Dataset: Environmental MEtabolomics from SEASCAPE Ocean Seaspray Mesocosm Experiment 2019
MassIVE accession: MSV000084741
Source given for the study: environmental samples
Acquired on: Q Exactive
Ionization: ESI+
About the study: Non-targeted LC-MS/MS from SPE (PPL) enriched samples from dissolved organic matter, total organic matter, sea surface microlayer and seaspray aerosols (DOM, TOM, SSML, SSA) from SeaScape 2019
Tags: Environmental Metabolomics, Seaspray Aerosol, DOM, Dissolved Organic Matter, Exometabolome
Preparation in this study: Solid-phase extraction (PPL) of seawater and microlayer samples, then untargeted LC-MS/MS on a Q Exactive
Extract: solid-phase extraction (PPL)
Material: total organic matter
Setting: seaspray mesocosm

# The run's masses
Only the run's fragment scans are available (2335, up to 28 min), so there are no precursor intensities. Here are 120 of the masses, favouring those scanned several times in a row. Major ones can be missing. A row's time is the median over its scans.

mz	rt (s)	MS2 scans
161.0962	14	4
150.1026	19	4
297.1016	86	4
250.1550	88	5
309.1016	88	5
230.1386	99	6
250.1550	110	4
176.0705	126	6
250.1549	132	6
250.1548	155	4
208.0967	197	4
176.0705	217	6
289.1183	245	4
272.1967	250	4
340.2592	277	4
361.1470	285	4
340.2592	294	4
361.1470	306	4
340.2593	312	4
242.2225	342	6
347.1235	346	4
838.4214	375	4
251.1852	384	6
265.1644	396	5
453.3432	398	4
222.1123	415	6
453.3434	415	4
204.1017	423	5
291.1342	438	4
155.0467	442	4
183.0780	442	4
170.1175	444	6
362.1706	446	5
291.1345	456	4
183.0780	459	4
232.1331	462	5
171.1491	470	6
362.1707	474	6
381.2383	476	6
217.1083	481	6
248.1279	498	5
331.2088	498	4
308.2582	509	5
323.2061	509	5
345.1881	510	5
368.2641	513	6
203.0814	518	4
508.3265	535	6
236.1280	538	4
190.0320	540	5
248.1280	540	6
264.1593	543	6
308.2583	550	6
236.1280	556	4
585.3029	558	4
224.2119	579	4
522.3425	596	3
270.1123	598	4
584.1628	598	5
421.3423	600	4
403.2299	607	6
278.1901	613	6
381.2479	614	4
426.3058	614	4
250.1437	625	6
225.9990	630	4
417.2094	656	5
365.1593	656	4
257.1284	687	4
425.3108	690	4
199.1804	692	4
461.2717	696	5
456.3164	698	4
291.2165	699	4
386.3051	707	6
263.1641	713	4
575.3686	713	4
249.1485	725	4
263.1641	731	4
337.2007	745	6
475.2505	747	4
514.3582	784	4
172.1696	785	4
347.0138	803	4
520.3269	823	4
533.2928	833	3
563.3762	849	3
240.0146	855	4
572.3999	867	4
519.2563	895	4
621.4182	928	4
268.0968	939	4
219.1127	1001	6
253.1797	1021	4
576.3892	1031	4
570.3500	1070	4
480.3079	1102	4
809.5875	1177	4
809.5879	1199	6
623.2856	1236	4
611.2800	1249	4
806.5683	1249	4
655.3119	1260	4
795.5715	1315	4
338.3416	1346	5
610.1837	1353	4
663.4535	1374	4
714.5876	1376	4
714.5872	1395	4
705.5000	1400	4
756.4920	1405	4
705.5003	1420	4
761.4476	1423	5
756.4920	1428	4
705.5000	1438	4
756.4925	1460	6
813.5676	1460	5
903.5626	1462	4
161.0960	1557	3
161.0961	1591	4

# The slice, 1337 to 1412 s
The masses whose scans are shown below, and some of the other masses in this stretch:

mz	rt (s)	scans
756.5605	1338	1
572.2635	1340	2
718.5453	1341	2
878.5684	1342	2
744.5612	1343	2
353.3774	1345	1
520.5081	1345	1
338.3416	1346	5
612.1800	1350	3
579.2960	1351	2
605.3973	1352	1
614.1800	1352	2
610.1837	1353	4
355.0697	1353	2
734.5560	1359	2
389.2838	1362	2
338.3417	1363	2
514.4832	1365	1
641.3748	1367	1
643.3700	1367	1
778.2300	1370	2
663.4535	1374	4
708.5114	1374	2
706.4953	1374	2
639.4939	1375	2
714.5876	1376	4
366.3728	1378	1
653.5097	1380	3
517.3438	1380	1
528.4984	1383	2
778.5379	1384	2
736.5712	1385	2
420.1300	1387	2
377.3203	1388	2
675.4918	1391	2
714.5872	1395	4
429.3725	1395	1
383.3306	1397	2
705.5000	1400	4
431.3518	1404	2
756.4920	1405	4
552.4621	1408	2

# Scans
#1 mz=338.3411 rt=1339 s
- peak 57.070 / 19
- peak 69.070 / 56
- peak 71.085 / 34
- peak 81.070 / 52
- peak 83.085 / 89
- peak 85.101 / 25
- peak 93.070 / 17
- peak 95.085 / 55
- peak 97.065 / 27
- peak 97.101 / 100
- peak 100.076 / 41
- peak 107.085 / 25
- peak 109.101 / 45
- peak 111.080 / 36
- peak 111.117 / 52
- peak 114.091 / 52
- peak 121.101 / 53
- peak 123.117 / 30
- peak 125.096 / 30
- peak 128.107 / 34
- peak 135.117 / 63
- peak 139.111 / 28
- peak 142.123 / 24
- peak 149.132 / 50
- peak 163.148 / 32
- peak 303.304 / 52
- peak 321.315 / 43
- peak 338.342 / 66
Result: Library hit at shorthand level: FA 22:1 amide | C22H43NO | [M+H]+. Class: fatty acid amide.

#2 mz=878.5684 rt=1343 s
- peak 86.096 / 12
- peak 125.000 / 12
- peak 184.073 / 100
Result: [M+H]+ of PC 44:12, C52H80NO8P (rule-based lipid annotation).

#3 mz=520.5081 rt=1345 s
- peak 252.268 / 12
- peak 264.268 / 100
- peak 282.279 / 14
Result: ceramide; Cer 18:1;O2/16:0; C34H67NO3; [M+H-H2O]+.

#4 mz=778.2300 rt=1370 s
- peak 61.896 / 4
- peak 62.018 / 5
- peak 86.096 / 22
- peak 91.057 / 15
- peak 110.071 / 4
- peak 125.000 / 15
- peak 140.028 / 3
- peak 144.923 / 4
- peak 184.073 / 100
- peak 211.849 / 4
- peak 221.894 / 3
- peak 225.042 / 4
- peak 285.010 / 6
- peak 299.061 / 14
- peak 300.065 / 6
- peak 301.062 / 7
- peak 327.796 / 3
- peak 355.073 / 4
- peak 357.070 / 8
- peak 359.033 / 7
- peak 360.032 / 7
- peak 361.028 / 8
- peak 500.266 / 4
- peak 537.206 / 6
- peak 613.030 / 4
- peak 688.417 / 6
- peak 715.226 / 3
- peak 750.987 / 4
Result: Likely siloxane background ion. This scan alone may not settle the call. (p = 0.93)

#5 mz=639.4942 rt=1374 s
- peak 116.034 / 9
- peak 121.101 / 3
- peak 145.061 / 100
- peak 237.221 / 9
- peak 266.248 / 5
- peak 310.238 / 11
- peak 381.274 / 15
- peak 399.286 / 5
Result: Likely formula C36H66N2O7 ([M+H]+, ion C36H67N2O7+). (p = 0.99). Likely class: Carboxylic acids and derivatives.
Ranked candidates for C36H66N2O7 [M+H]+: CC(C)CCCCCCCC=CCCC(=O)OC(CCCCCCCCCCC(C)C)CC(=O)NCC(=O)NC(CO)C(=O)O: 0.50; CCCCCC=CCCCCCCCC(=O)OC(CCCCCCCC)CCCCCCC(=O)NCC(=O)NC(CO)C(=O)O: 0.14; something else: 0.36

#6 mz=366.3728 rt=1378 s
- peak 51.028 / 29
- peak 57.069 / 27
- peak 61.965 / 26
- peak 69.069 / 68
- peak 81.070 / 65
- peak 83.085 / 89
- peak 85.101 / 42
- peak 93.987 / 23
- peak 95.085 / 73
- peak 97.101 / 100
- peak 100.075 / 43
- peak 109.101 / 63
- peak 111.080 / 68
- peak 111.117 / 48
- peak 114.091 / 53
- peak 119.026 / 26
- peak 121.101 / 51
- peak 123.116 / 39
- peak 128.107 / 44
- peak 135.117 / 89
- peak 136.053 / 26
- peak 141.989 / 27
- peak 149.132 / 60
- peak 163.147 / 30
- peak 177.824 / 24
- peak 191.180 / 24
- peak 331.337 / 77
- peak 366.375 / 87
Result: Likely formula C24H47NO ([M+H]+, ion C24H48NO+). (p = 0.81) Likely class: Fatty Acyls.

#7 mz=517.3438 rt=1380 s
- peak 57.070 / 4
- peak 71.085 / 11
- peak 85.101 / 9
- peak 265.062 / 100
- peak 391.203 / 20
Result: Tentative composition C31H50O4P+. (p = 0.88) Likely class: Organic phosphoric acids and derivatives.

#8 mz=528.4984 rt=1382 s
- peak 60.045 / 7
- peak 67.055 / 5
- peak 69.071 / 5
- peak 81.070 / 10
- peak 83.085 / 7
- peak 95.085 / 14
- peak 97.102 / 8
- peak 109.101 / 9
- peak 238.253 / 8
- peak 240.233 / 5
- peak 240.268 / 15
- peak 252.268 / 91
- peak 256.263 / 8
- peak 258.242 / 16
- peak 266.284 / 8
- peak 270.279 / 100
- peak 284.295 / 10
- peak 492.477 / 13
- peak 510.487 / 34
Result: Likely formula C32H65NO4 ([M+H]+, ion C32H66NO4+). (p = 0.99) Likely class: Sphingolipids.

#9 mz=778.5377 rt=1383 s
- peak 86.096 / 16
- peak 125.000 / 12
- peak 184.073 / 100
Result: phosphatidylcholine; PC 36:6; C44H76NO8P; [M+H]+.

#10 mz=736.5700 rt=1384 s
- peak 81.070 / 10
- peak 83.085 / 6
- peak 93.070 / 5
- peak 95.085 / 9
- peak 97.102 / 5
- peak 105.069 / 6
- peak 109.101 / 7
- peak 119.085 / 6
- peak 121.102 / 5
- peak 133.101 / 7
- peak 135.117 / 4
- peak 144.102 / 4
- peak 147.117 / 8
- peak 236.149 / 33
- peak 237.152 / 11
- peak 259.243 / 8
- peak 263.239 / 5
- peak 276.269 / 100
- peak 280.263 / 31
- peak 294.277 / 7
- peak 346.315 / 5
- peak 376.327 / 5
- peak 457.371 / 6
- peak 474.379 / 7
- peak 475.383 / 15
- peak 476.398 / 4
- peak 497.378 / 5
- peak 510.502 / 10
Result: Likely formula C43H77NO8 ([M+H]+, ion C43H78NO8+). (p = 0.79)

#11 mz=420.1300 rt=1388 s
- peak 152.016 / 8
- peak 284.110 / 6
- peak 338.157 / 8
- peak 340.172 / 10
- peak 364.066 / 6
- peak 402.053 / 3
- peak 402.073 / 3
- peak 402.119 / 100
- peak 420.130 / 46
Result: Likely formula C21H25NO4S2 ([M+H]+, ion C21H26NO4S2+). (p = 0.77)

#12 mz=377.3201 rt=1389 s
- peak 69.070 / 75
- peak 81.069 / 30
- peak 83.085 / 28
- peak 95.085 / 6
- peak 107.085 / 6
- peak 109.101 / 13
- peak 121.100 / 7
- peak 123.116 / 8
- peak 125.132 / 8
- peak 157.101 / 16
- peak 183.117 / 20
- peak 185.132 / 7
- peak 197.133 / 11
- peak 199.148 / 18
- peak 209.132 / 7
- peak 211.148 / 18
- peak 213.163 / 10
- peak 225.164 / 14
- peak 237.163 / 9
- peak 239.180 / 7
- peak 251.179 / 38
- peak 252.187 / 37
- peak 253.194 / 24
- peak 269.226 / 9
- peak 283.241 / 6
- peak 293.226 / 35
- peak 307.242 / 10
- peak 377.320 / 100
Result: The ion is C28H41+. (p = 1.00) Likely class: Steroids and steroid derivatives.

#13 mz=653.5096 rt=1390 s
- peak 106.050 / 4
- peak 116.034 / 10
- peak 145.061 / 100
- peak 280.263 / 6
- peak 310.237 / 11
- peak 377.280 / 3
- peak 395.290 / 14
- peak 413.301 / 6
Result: Likely formula C37H68N2O7 ([M+H]+, ion C37H69N2O7+). (p = 1.00). Likely class: Carboxylic acids and derivatives.
Ranked candidates for C37H68N2O7 [M+H]+: CC(C)CCCCCCCC=CCCC(=O)OC(CCCCCCCCCCCC(C)C)CC(=O)NCC(=O)NC(CO)C(=O)O: 0.46; CCCCCC=CCCCCCCCC(=O)OC(CCCCCCCC)CCCCCCCC(=O)NCC(=O)NC(CO)C(=O)O: 0.09; something else: 0.45

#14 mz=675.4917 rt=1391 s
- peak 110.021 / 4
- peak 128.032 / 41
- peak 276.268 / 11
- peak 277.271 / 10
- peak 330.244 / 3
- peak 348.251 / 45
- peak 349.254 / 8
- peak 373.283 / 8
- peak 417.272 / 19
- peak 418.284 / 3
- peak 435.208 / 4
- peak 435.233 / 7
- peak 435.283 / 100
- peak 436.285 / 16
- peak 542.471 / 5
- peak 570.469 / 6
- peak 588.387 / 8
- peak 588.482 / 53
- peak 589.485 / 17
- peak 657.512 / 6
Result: Likely formula C37H68N2O7 ([M+Na]+, ion C37H68N2NaO7+). (p = 0.90). Likely class: Carboxylic acids and derivatives.
Ranked candidates for C37H68N2O7 [M+Na]+: CC(C)CCCCCCCC=CCCC(=O)OC(CCCCCCCCCCCC(C)C)CC(=O)NCC(=O)NC(CO)C(=O)O: 0.45; CCCCCC=CCCCCCCCC(=O)OC(CCCCCCCC)CCCCCCCC(=O)NCC(=O)NC(CO)C(=O)O: 0.10; CCCCCC=CCCCCCCCC(=O)OC(CCCCCCC)CCCCCCCCC(=O)NCC(=O)NC(CO)C(=O)O (in silico): 0.03; something else: 0.42

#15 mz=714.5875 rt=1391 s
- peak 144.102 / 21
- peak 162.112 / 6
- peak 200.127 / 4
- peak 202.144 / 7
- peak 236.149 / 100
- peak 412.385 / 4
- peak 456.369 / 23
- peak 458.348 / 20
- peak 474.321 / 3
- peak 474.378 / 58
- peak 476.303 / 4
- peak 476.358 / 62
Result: Tentative composition C41H80NO8+.

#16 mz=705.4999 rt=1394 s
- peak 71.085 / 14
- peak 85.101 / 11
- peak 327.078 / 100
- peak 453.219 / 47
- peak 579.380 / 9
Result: Tentative composition C45H70O4P+. (p = 0.67). Likely class: Organic phosphoric acids and derivatives.
Ranked candidates for C45H69O4P [M+H]+: tris(2-nonylphenyl) phosphate, CCCCCCCCCc1ccccc1OP(=O)(Oc1ccccc1CCCCCCCCC)Oc1ccccc1CCCCCCCCC: 0.09; tris[2-(7-methyloctyl)phenyl] phosphate, CC(C)CCCCCCc1ccccc1OP(=O)(Oc1ccccc1CCCCCCC(C)C)Oc1ccccc1CCCCCCC(C)C: 0.07; tris(4-nonylphenyl) phosphate, CCCCCCCCCc1ccc(OP(=O)(Oc2ccc(CCCCCCCCC)cc2)Oc2ccc(CCCCCCCCC)cc2)cc1: 0.07; CCCCCCC(C)(C)c1ccc(OP(=O)(Oc2ccc(C(C)(C)CCCCCC)cc2)Oc2ccc(C(C)(C)CCCCCC)cc2)cc1 (in silico): 0.04; something else: 0.73

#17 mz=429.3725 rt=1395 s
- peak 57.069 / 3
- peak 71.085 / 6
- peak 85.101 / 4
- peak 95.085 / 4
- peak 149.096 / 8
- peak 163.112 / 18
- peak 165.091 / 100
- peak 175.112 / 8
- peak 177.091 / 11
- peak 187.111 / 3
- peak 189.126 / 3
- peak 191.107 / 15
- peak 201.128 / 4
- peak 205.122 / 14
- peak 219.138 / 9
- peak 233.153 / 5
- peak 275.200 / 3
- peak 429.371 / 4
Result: The ion is C29H49O2+. (p = 0.99). Likely class: Prenol lipids.
Ranked candidates: Cc1c(C)c2c(c(C)c1O)C=CC(C)(CCCC(C)CCCC(C)CCCC(C)C)O2 as [M+H]+: 0.12; Tocopherylquinone, CC1=C(C)C(=O)C(CCC(C)(O)CCCC(C)CCCC(C)CCCC(C)C)=C(C)C1=O as [M+H-H2O]+: 0.09; Cc1c(C)c2c(c(C)c1O)CCC(C)(CCCC(C)CCCC(C)CCCC(C)(C)O)O2 as [M+H-H2O]+: 0.04; 13-hydroxy-alpha-tocopherol, Cc1c(C)c2c(c(C)c1O)CCC(C)(CCCC(C)CCCC(C)CCCC(C)CO)O2 as [M+H-H2O]+: 0.03; something else: 0.72

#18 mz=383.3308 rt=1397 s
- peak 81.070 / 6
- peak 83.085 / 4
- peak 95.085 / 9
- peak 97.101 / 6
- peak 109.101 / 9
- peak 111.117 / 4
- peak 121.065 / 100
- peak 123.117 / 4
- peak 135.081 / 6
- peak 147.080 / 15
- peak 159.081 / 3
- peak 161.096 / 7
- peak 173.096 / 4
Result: The ion is C27H43O+. This scan alone may not settle the call. (p = 0.91)

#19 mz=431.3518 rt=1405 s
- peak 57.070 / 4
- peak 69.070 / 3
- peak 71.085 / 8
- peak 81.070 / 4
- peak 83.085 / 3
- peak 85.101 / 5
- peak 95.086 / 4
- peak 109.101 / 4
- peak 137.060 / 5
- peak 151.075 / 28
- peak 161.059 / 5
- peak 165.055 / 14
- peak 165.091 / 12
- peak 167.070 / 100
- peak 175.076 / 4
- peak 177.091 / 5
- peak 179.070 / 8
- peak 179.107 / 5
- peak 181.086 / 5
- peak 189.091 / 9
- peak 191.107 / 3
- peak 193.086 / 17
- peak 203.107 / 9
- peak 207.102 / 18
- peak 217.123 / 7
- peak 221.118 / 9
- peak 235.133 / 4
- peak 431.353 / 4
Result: The ion is C28H47O3+. (p = 0.99) Likely class: Prenol lipids.

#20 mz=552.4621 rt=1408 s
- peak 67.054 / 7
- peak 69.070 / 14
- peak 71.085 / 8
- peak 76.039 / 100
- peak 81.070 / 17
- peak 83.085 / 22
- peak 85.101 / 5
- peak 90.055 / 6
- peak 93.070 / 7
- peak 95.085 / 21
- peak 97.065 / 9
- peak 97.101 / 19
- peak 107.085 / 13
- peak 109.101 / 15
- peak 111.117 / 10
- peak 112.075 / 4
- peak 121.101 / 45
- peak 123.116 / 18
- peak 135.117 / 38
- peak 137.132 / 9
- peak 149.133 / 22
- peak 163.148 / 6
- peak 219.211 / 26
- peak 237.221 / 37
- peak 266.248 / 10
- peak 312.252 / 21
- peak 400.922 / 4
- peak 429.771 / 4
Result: The ion is C33H62NO5+. (p = 0.97) Likely class: Carboxylic acids and derivatives.

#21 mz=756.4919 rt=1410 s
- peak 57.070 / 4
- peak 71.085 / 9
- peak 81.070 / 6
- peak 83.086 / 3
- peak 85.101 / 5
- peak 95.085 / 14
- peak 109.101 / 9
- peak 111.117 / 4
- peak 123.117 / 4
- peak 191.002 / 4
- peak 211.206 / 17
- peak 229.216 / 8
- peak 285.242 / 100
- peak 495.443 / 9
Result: Likely the lipid SQDG 28:0 (C37H70O12S, [M+NH4]+). (p = 0.87)

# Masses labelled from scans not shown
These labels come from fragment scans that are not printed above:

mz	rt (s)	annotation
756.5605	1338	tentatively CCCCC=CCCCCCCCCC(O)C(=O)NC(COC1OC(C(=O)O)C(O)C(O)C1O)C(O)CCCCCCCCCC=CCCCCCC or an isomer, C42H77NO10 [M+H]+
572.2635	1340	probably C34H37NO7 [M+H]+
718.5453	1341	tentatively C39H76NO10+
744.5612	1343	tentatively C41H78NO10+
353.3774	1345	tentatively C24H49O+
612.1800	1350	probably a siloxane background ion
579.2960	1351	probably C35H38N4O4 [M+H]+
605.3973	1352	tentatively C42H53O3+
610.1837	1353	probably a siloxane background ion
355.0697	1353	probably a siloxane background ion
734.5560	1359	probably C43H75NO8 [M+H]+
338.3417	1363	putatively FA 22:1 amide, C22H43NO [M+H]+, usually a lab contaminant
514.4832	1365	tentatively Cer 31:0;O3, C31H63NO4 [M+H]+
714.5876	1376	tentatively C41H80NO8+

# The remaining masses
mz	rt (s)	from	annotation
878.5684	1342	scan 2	PC 44:12, C52H80NO8P [M+H]+
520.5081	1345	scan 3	Cer 18:1;O2/16:0, C34H67NO3 [M+H-H2O]+
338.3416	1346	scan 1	putatively FA 22:1 amide, C22H43NO [M+H]+, usually a lab contaminant
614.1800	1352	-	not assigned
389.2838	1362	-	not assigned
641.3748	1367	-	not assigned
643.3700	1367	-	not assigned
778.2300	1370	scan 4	probably a siloxane background ion
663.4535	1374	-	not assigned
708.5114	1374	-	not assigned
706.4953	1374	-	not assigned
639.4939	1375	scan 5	probably C36H66N2O7 [M+H]+
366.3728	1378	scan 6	probably C24H47NO [M+H]+
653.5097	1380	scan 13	probably C37H68N2O7 [M+H]+
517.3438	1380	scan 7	tentatively C31H50O4P+
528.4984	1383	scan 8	probably C32H65NO4 [M+H]+
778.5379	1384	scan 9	PC 36:6, C44H76NO8P [M+H]+
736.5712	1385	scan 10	probably C43H77NO8 [M+H]+
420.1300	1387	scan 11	probably C21H25NO4S2 [M+H]+
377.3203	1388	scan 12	C28H41+
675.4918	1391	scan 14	probably C37H68N2O7 [M+Na]+
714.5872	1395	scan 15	tentatively C41H80NO8+
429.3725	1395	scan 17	C29H49O2+
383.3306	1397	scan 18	probably C27H43O+
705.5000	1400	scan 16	tentatively C45H70O4P+
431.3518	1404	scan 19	C28H47O3+
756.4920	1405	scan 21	likely SQDG 28:0, C37H70O12S [M+NH4]+
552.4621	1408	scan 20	C33H62NO5+